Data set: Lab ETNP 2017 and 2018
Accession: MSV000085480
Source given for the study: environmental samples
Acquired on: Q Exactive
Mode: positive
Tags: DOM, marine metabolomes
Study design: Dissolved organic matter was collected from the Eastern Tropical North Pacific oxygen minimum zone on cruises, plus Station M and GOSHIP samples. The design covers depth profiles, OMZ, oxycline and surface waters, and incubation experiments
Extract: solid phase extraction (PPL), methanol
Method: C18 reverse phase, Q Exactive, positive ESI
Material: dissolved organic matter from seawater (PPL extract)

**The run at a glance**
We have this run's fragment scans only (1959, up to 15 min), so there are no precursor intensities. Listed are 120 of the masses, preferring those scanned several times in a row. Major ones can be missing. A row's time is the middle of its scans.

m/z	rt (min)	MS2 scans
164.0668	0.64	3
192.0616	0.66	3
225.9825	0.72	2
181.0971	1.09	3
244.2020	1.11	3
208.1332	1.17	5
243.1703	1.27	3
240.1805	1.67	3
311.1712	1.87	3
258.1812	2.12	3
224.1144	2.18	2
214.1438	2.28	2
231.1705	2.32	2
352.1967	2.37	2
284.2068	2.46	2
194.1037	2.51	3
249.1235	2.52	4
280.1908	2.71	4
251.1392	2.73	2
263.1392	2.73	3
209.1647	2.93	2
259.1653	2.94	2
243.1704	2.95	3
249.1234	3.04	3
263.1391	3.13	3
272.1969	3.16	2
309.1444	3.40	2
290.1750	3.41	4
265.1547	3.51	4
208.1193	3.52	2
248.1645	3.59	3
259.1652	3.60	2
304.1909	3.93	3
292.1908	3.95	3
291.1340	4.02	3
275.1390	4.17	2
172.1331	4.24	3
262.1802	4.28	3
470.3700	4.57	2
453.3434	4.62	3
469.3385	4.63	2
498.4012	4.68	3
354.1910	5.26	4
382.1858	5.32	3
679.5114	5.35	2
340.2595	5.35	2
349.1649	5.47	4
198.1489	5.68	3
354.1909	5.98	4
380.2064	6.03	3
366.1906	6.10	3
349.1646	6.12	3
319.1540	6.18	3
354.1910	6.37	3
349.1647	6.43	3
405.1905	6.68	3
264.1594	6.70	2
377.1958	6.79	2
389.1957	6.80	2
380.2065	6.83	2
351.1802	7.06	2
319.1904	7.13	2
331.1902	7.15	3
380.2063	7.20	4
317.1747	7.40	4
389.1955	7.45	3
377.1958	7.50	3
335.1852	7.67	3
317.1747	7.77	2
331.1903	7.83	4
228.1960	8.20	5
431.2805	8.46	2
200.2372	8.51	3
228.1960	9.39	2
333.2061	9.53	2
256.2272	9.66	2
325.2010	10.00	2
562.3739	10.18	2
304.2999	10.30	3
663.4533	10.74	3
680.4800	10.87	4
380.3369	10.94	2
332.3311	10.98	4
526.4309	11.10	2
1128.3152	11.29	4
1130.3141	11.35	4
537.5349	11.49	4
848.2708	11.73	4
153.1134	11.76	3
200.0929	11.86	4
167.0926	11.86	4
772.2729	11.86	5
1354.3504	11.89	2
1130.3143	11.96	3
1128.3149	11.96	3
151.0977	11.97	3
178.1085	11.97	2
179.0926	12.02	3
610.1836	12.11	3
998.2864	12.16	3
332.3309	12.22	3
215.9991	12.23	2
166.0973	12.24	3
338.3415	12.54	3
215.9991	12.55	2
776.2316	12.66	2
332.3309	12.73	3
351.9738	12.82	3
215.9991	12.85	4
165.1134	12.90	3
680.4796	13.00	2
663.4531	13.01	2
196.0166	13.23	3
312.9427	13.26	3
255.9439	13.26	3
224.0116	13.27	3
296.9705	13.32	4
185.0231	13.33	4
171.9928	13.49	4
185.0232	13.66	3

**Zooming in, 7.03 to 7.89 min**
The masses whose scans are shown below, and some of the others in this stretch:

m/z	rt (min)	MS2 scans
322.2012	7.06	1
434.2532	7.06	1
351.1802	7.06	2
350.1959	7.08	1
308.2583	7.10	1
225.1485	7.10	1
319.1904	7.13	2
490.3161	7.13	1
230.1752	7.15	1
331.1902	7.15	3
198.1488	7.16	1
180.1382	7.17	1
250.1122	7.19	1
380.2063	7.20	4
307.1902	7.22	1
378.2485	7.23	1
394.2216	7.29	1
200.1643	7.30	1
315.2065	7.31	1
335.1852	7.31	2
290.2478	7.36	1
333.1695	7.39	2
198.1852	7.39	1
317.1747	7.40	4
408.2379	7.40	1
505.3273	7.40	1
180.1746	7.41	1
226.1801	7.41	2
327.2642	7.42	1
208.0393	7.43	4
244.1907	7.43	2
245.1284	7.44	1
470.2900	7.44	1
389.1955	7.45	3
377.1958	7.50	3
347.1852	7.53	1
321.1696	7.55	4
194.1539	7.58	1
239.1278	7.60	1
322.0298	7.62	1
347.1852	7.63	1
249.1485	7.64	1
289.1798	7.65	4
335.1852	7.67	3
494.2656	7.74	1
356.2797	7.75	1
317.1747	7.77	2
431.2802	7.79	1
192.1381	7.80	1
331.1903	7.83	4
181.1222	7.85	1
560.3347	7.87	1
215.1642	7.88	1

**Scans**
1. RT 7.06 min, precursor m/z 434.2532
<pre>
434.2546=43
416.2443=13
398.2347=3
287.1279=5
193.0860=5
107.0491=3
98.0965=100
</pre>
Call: C24H36NO6+; most likely C24H35NO6 as [M+H]+. No structure assigned.
Fragment ions: m/z 434.2546 C24H36NO6+ (precursor) | m/z 416.2443 C24H34NO5+ | m/z 287.1279 C17H19O4+ | m/z 193.0860 C11H13O3+ | m/z 98.0965 C6H12N+
Candidates for C24H35NO6 [M+H]+, with the chance of each: CC1=CC2OC(=O)C(CN3CCCCC3)C2C(OC(=O)C(C)C)CC(C)(O)C=CC1=O (11%) | not listed (89%)

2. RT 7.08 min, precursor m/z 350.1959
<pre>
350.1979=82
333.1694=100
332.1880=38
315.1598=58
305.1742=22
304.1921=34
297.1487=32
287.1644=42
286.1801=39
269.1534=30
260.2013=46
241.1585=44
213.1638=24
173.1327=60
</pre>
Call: The ion is C19H28NO5+.
Fragment ions: m/z 350.1979 C19H28NO5+ (precursor) | m/z 333.1694 C19H25O5+ | m/z 315.1598 C19H23O4+ | m/z 305.1742 C18H25O4+ | m/z 297.1487 C19H21O3+ | m/z 287.1644 C18H23O3+ | m/z 286.1801 C18H24NO2+ | m/z 269.1534 C18H21O2+ | m/z 260.2013 C17H26NO+ | m/z 241.1585 C17H21O+ | m/z 213.1638 C16H21+ | m/z 173.1327 C13H17+

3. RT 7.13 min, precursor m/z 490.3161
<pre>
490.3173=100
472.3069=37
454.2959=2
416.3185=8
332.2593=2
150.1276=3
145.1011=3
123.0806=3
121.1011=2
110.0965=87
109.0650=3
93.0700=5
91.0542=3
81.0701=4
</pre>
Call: The ion is C28H44NO6+.
Fragment ions: m/z 490.3173 C28H44NO6+ (precursor) | m/z 472.3069 C28H42NO5+ | m/z 110.0965 C7H12N+ | m/z 93.0700 C7H9+ | m/z 81.0701 C6H9+

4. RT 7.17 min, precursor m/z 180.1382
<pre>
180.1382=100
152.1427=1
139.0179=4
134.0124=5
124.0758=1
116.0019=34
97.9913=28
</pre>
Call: The ion is C11H18NO+. Another ion of the same compound would help confirm this.

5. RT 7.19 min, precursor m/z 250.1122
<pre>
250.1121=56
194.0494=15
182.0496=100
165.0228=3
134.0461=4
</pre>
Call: Tentatively N-(3-methylbut-2-enyl)-2-methylsulfanyl-7H-purin-6-amine, CSc1nc(NCC=C(C)C)c2[nH]cnc2n1 (C11H15N5S, [M+H]+).
Fragment ions: m/z 250.1121 C11H16N5S+ (precursor) | m/z 194.0494 C7H8N5S+ | m/z 182.0496 C6H8N5S+
Candidates for C11H15N5S [M+H]+, with the chance of each: N-(3-methylbut-2-enyl)-2-methylsulfanyl-7H-purin-6-amine, CSc1nc(NCC=C(C)C)c2[nH]cnc2n1 (61%) | not listed (39%)

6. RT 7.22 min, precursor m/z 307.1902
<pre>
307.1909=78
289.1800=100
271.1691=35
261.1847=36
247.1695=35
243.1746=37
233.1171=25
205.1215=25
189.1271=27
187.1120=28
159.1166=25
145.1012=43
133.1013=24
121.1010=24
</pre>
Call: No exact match. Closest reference: parthenolide, C=C1C(=O)OC2C1CCC(C)=CCCC1(C)OC21 ([M+H]+ 249.1485), shifted by +58.0419 (+C3H6O). So [M+H]+ of C18H26O4. The link is tentative.
Fragment ions: m/z 307.1909 C18H27O4+ (precursor) | m/z 289.1800 C18H25O3+ | m/z 271.1691 C18H23O2+ | m/z 261.1847 C17H25O2+ | m/z 247.1695 C16H23O2+ | m/z 243.1746 C17H23O+ | m/z 233.1171 C14H17O3+ | m/z 205.1215 C13H17O2+ | m/z 189.1271 C13H17O+ | m/z 187.1120 C13H15O+ | m/z 159.1166 C12H15+ | m/z 145.1012 C11H13+ | m/z 133.1013 C10H13+ | m/z 121.1010 C9H13+

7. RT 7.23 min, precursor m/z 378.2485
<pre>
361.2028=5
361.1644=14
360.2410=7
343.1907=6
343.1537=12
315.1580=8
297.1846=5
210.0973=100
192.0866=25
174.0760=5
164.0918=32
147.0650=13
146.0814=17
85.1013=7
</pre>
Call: C18H36NO7+; most likely C18H35NO7 as [M+H]+. No structure assigned.
Fragment ions: m/z 210.0973 C7H16NO6+ | m/z 192.0866 C7H14NO5+ | m/z 174.0760 C7H12NO4+ | m/z 164.0918 C6H14NO4+ | m/z 147.0650 C6H11O4+ | m/z 146.0814 C6H12NO3+ | m/z 85.1013 C6H13+

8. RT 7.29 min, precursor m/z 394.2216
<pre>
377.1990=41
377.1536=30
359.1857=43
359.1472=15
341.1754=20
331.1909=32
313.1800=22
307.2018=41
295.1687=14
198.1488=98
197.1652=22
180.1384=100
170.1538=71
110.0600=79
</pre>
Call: Tentative composition C21H32NO6+.
Fragment ions: m/z 359.1857 C21H27O5+ | m/z 341.1754 C21H25O4+ | m/z 331.1909 C20H27O4+ | m/z 313.1800 C20H25O3+ | m/z 295.1687 C20H23O2+ | m/z 198.1488 C11H20NO2+ | m/z 180.1384 C11H18NO+ | m/z 170.1538 C10H20NO+

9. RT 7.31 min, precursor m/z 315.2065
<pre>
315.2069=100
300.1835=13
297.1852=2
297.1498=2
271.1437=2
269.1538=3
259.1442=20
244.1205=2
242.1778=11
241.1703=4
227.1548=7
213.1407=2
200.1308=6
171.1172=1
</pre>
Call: The ion is C19H27N2O2+.
Fragment ions: m/z 315.2069 C19H27N2O2+ (precursor) | m/z 300.1835 C18H24N2O2+• | m/z 271.1437 C16H19N2O2+ | m/z 269.1538 C18H21O2+ | m/z 259.1442 C15H19N2O2+ | m/z 244.1205 C14H16N2O2+• | m/z 242.1778 C16H22N2+• | m/z 241.1703 C16H21N2+ | m/z 227.1548 C15H19N2+ | m/z 200.1308 C13H16N2+• | m/z 171.1172 C13H15+

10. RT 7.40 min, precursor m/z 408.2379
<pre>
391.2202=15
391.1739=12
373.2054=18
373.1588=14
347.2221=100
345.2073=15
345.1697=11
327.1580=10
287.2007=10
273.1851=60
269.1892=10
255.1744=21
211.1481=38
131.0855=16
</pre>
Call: C22H34NO6+; most likely C22H30O6 as [M+NH4]+. No structure assigned.
Fragment ions: m/z 347.2221 C21H31O4+ | m/z 345.2073 C21H29O4+ | m/z 345.1697 C20H25O5+ | m/z 287.2007 C19H27O2+ | m/z 273.1851 C18H25O2+ | m/z 269.1892 C19H25O+ | m/z 255.1744 C18H23O+ | m/z 211.1481 C16H19+ | m/z 131.0855 C10H11+

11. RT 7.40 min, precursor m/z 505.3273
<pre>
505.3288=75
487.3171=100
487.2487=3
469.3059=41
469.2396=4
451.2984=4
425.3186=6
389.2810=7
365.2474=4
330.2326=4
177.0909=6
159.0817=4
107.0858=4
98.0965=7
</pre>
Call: The ion is C28H45N2O6+.
Fragment ions: m/z 505.3288 C28H45N2O6+ (precursor) | m/z 487.3171 C28H43N2O5+ | m/z 469.3059 C28H41N2O4+ | m/z 389.2810 C23H37N2O3+ | m/z 177.0909 C11H13O2+ | m/z 98.0965 C6H12N+

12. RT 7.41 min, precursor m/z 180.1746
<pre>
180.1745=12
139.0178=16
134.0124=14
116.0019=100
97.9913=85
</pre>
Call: The ion is C12H22N+. This scan alone may not settle the call. Some main peaks are unassigned, so the spectrum may be mixed.

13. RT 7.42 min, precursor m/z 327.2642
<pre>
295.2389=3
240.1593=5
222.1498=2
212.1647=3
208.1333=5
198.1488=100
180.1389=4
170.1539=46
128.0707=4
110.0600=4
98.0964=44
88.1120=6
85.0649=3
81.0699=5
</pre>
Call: C18H35N2O3+; most likely C18H34N2O3 as [M+H]+. No structure assigned.
Fragment ions: m/z 240.1593 C13H22NO3+ | m/z 198.1488 C11H20NO2+ | m/z 170.1539 C10H20NO+ | m/z 98.0964 C6H12N+ | m/z 88.1120 C5H14N+ | m/z 81.0699 C6H9+

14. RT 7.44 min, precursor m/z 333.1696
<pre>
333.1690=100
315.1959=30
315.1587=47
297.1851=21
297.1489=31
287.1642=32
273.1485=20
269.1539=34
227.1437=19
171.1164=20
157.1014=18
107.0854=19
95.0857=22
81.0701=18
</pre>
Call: The ion is C19H25O5+.
Fragment ions: m/z 333.1690 C19H25O5+ (precursor) | m/z 315.1587 C19H23O4+ | m/z 297.1489 C19H21O3+ | m/z 287.1642 C18H23O3+ | m/z 273.1485 C17H21O3+ | m/z 269.1539 C18H21O2+ | m/z 227.1437 C16H19O+ | m/z 171.1164 C13H15+ | m/z 157.1014 C12H13+ | m/z 107.0854 C8H11+ | m/z 95.0857 C7H11+ | m/z 81.0701 C6H9+

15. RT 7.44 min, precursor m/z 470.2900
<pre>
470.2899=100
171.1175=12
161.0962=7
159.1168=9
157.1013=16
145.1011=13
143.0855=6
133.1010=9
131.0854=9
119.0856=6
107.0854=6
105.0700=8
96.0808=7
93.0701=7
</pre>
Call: The ion is C28H40NO5+.
Fragment ions: m/z 470.2899 C28H40NO5+ (precursor) | m/z 171.1175 C13H15+ | m/z 161.0962 C11H13O+ | m/z 159.1168 C12H15+ | m/z 157.1013 C12H13+ | m/z 145.1011 C11H13+ | m/z 143.0855 C11H11+ | m/z 133.1010 C10H13+ | m/z 131.0854 C10H11+ | m/z 119.0856 C9H11+ | m/z 107.0854 C8H11+ | m/z 105.0700 C8H9+ | m/z 96.0808 C6H10N+ | m/z 93.0701 C7H9+

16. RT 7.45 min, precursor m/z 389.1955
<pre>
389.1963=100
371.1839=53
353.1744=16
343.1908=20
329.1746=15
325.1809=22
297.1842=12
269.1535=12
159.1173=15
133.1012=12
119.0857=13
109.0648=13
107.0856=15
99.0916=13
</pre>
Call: C22H29O6+; most likely C22H28O6 as [M+H]+. No structure assigned.
Fragment ions: m/z 389.1963 C22H29O6+ (precursor) | m/z 353.1744 C22H25O4+ | m/z 343.1908 C21H27O4+ | m/z 329.1746 C20H25O4+ | m/z 325.1809 C21H25O3+ | m/z 297.1842 C20H25O2+ | m/z 269.1535 C18H21O2+ | m/z 159.1173 C12H15+ | m/z 133.1012 C10H13+ | m/z 119.0857 C9H11+ | m/z 109.0648 C7H9O+ | m/z 107.0856 C8H11+

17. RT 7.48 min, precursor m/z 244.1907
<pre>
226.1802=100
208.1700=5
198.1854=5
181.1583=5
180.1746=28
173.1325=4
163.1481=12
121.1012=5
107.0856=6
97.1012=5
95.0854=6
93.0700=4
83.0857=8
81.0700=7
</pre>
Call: C13H26NO3+; most likely C13H25NO3 as [M+H]+. No structure assigned. Class: Fatty Acyls.
Fragment ions: m/z 226.1802 C13H24NO2+ | m/z 208.1700 C13H22NO+ | m/z 198.1854 C12H24NO+ | m/z 181.1583 C12H21O+ | m/z 180.1746 C12H22N+ | m/z 173.1325 C13H17+ | m/z 163.1481 C12H19+ | m/z 121.1012 C9H13+ | m/z 107.0856 C8H11+ | m/z 97.1012 C7H13+ | m/z 95.0854 C7H11+ | m/z 83.0857 C6H11+ | m/z 81.0700 C6H9+
Candidates for C13H25NO3 [M+H]+, with the chance of each: 13-amino-13-oxotridecanoic acid, NC(=O)CCCCCCCCCCCC(=O)O (in silico) (21%) | not listed (79%)

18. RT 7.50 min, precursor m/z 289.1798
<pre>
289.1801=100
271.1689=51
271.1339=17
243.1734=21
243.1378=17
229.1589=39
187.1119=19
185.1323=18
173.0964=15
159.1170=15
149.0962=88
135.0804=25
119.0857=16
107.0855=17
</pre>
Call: The ion is C18H25O3+.
Fragment ions: m/z 289.1801 C18H25O3+ (precursor) | m/z 271.1689 C18H23O2+ | m/z 243.1378 C16H19O2+ | m/z 229.1589 C16H21O+ | m/z 187.1119 C13H15O+ | m/z 185.1323 C14H17+ | m/z 173.0964 C12H13O+ | m/z 159.1170 C12H15+ | m/z 149.0962 C10H13O+ | m/z 135.0804 C9H11O+ | m/z 119.0857 C9H11+ | m/z 107.0855 C8H11+

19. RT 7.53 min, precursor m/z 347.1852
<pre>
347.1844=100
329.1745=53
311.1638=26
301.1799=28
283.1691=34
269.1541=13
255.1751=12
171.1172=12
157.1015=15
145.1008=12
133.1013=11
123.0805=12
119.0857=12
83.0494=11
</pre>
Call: The ion is C20H27O5+.
Fragment ions: m/z 347.1844 C20H27O5+ (precursor) | m/z 329.1745 C20H25O4+ | m/z 311.1638 C20H23O3+ | m/z 301.1799 C19H25O3+ | m/z 283.1691 C19H23O2+ | m/z 269.1541 C18H21O2+ | m/z 255.1751 C18H23O+ | m/z 171.1172 C13H15+ | m/z 157.1015 C12H13+ | m/z 145.1008 C11H13+ | m/z 133.1013 C10H13+ | m/z 123.0805 C8H11O+ | m/z 119.0857 C9H11+ | m/z 83.0494 C5H7O+

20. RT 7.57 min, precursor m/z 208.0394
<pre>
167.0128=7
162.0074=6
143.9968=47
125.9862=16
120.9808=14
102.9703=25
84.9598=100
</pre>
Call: Likely calcium adduct ion: CaC7H10N3O2+.

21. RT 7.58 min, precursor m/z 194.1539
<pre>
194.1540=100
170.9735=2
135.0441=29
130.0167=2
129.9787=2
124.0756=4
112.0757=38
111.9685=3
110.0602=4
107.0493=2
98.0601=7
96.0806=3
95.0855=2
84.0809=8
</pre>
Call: The ion is C12H20NO+.
Fragment ions: m/z 194.1540 C12H20NO+ (precursor) | m/z 124.0756 C7H10NO+ | m/z 112.0757 C6H10NO+ | m/z 110.0602 C6H8NO+ | m/z 107.0493 C7H7O+ | m/z 98.0601 C5H8NO+ | m/z 96.0806 C6H10N+ | m/z 95.0855 C7H11+ | m/z 84.0809 C5H10N+

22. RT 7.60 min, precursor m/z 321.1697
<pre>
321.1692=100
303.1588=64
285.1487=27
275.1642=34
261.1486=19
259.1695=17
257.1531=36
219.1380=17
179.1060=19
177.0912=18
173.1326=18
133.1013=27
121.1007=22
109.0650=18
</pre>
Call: C18H25O5+; most likely C18H24O5 as [M+H]+. No structure assigned.
Fragment ions: m/z 321.1692 C18H25O5+ (precursor) | m/z 303.1588 C18H23O4+ | m/z 285.1487 C18H21O3+ | m/z 275.1642 C17H23O3+ | m/z 261.1486 C16H21O3+ | m/z 259.1695 C17H23O2+ | m/z 257.1531 C17H21O2+ | m/z 219.1380 C14H19O2+ | m/z 179.1060 C11H15O2+ | m/z 177.0912 C11H13O2+ | m/z 173.1326 C13H17+ | m/z 133.1013 C10H13+ | m/z 121.1007 C9H13+ | m/z 109.0650 C7H9O+

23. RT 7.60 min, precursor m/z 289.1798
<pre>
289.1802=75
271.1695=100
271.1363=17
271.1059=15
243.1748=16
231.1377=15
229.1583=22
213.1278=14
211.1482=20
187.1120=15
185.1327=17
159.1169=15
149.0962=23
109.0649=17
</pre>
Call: The ion is C18H25O3+.
Fragment ions: m/z 289.1802 C18H25O3+ (precursor) | m/z 271.1695 C18H23O2+ | m/z 243.1748 C17H23O+ | m/z 231.1377 C15H19O2+ | m/z 229.1583 C16H21O+ | m/z 213.1278 C15H17O+ | m/z 211.1482 C16H19+ | m/z 187.1120 C13H15O+ | m/z 185.1327 C14H17+ | m/z 159.1169 C12H15+ | m/z 149.0962 C10H13O+ | m/z 109.0649 C7H9O+

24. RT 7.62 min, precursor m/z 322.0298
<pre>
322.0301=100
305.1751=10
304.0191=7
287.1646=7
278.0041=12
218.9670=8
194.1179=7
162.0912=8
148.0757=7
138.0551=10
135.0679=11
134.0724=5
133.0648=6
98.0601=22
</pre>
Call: Losses from the precursor: H2O to 304.0191. Small ions: 98.0601 C5H8NO+. Ranked ion formulas (unconfirmed): C15H13ClNO3S+, score 0.40.

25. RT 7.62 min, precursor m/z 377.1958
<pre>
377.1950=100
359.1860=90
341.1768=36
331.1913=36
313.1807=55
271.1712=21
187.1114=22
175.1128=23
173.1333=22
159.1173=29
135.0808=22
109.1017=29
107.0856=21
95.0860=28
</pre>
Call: C21H29O6+; most likely C21H28O6 as [M+H]+. No structure assigned. Class: Prenol lipids.
Fragment ions: m/z 377.1950 C21H29O6+ (precursor) | m/z 359.1860 C21H27O5+ | m/z 331.1913 C20H27O4+ | m/z 313.1807 C20H25O3+ | m/z 187.1114 C13H15O+ | m/z 175.1128 C12H15O+ | m/z 173.1333 C13H17+ | m/z 159.1173 C12H15+ | m/z 135.0808 C9H11O+ | m/z 109.1017 C8H13+ | m/z 107.0856 C8H11+ | m/z 95.0860 C7H11+

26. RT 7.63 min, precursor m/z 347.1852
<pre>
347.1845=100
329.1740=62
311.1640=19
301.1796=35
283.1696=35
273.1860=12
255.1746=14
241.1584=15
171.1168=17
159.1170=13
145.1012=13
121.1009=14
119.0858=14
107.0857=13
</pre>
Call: The ion is C20H27O5+.
Fragment ions: m/z 347.1845 C20H27O5+ (precursor) | m/z 329.1740 C20H25O4+ | m/z 311.1640 C20H23O3+ | m/z 301.1796 C19H25O3+ | m/z 283.1696 C19H23O2+ | m/z 273.1860 C18H25O2+ | m/z 255.1746 C18H23O+ | m/z 241.1584 C17H21O+ | m/z 171.1168 C13H15+ | m/z 159.1170 C12H15+ | m/z 145.1012 C11H13+ | m/z 121.1009 C9H13+ | m/z 119.0858 C9H11+ | m/z 107.0857 C8H11+

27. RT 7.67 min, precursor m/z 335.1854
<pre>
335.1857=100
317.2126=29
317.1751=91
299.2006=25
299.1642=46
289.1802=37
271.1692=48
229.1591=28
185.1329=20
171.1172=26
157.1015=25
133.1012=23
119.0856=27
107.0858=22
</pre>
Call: The ion is C19H27O5+.
Fragment ions: m/z 335.1857 C19H27O5+ (precursor) | m/z 317.1751 C19H25O4+ | m/z 299.1642 C19H23O3+ | m/z 289.1802 C18H25O3+ | m/z 271.1692 C18H23O2+ | m/z 229.1591 C16H21O+ | m/z 185.1329 C14H17+ | m/z 171.1172 C13H15+ | m/z 157.1015 C12H13+ | m/z 133.1012 C10H13+ | m/z 119.0856 C9H11+ | m/z 107.0858 C8H11+

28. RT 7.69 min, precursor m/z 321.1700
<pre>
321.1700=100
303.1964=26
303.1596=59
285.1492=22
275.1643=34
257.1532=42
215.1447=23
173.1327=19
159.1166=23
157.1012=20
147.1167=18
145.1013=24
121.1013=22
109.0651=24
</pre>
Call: The ion is C18H25O5+.
Fragment ions: m/z 321.1700 C18H25O5+ (precursor) | m/z 303.1596 C18H23O4+ | m/z 285.1492 C18H21O3+ | m/z 275.1643 C17H23O3+ | m/z 257.1532 C17H21O2+ | m/z 173.1327 C13H17+ | m/z 159.1166 C12H15+ | m/z 157.1012 C12H13+ | m/z 147.1167 C11H15+ | m/z 145.1013 C11H13+ | m/z 121.1013 C9H13+ | m/z 109.0651 C7H9O+

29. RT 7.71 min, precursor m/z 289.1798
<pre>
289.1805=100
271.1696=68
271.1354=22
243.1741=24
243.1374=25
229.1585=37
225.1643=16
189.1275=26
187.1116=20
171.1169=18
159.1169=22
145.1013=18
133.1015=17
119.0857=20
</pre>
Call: The ion is C18H25O3+.
Fragment ions: m/z 289.1805 C18H25O3+ (precursor) | m/z 271.1696 C18H23O2+ | m/z 243.1741 C17H23O+ | m/z 243.1374 C16H19O2+ | m/z 229.1585 C16H21O+ | m/z 225.1643 C17H21+ | m/z 189.1275 C13H17O+ | m/z 187.1116 C13H15O+ | m/z 171.1169 C13H15+ | m/z 159.1169 C12H15+ | m/z 145.1013 C11H13+ | m/z 133.1015 C10H13+ | m/z 119.0857 C9H11+

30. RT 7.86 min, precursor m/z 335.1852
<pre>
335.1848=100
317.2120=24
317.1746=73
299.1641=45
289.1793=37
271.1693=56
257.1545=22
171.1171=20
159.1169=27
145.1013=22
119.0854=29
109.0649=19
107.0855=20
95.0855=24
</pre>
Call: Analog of Burrodin (C=C1C(=O)OC2CC(C)C3C(O)CC(=O)C3(C)CC12); mass difference +70.0419, +C4H6O. That gives C19H26O5 ([M+H]+). Treat the relationship as a lead only.
Fragment ions: m/z 335.1848 C19H27O5+ (precursor) | m/z 317.1746 C19H25O4+ | m/z 299.1641 C19H23O3+ | m/z 289.1793 C18H25O3+ | m/z 271.1693 C18H23O2+ | m/z 257.1545 C17H21O2+ | m/z 159.1169 C12H15+ | m/z 145.1013 C11H13+ | m/z 119.0854 C9H11+ | m/z 109.0649 C7H9O+ | m/z 107.0855 C8H11+ | m/z 95.0855 C7H11+

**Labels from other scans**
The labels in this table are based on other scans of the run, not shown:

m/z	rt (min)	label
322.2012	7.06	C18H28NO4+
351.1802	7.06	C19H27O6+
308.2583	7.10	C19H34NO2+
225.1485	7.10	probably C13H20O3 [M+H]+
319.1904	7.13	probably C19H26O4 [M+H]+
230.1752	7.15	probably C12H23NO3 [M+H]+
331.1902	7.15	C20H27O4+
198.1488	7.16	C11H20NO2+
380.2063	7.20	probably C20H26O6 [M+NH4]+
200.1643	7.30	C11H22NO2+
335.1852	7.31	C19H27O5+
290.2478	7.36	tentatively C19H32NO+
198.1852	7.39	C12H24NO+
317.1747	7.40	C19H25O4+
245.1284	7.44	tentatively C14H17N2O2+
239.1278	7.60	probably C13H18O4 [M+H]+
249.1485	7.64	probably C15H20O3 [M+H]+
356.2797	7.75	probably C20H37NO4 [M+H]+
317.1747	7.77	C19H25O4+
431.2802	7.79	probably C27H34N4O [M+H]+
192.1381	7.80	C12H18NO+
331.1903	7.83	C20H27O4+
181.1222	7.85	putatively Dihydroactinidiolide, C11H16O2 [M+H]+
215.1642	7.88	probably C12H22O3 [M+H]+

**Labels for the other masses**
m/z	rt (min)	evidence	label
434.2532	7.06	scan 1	probably C24H35NO6 [M+H]+
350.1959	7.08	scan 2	C19H28NO5+
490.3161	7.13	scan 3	C28H44NO6+
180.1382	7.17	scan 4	probably C11H18NO+
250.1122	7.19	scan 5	tentatively N-(3-methylbut-2-enyl)-2-methylsulfanyl-7H-purin-6-amine, C11H15N5S [M+H]+
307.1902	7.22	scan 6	probably C18H26O4 [M+H]+
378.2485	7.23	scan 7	probably C18H35NO7 [M+H]+
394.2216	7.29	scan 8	tentatively C21H32NO6+
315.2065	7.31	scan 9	C19H27N2O2+
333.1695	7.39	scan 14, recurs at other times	C19H25O5+ (perhaps background, or a peak's tail)
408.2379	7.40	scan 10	probably C22H30O6 [M+NH4]+
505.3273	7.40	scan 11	C28H45N2O6+
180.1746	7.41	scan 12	probably C12H22N+ (the spectrum may be mixed)
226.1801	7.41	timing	probably [M+H-H2O]+ of the molecule that gives 244.1907 (C13H25NO3)
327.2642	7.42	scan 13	probably C18H34N2O3 [M+H]+
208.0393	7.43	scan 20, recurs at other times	probably a calcium adduct ion (perhaps background, or a peak's tail)
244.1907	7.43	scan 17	probably C13H25NO3 [M+H]+
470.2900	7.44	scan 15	C28H40NO5+
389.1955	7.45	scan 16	probably C22H28O6 [M+H]+
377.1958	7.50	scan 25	probably C21H28O6 [M+H]+
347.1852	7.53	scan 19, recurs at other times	C20H27O5+ (perhaps background, or a peak's tail)
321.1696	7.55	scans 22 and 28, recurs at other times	probably C18H24O5 [M+H]+ (perhaps background, or a peak's tail)
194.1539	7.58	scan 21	C12H20NO+
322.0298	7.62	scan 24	not assigned
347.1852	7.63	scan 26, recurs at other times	C20H27O5+ (perhaps background, or a peak's tail)
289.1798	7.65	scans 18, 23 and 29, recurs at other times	C18H25O3+ (perhaps background, or a peak's tail)
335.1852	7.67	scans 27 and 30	probably C19H26O5 [M+H]+
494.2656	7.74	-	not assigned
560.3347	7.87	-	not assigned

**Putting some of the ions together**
- At 7.43 min, 2 masses probably come from one molecule, C13H25NO3: 244.1907 [M+H]+ and 226.1801 [M+H-H2O]+.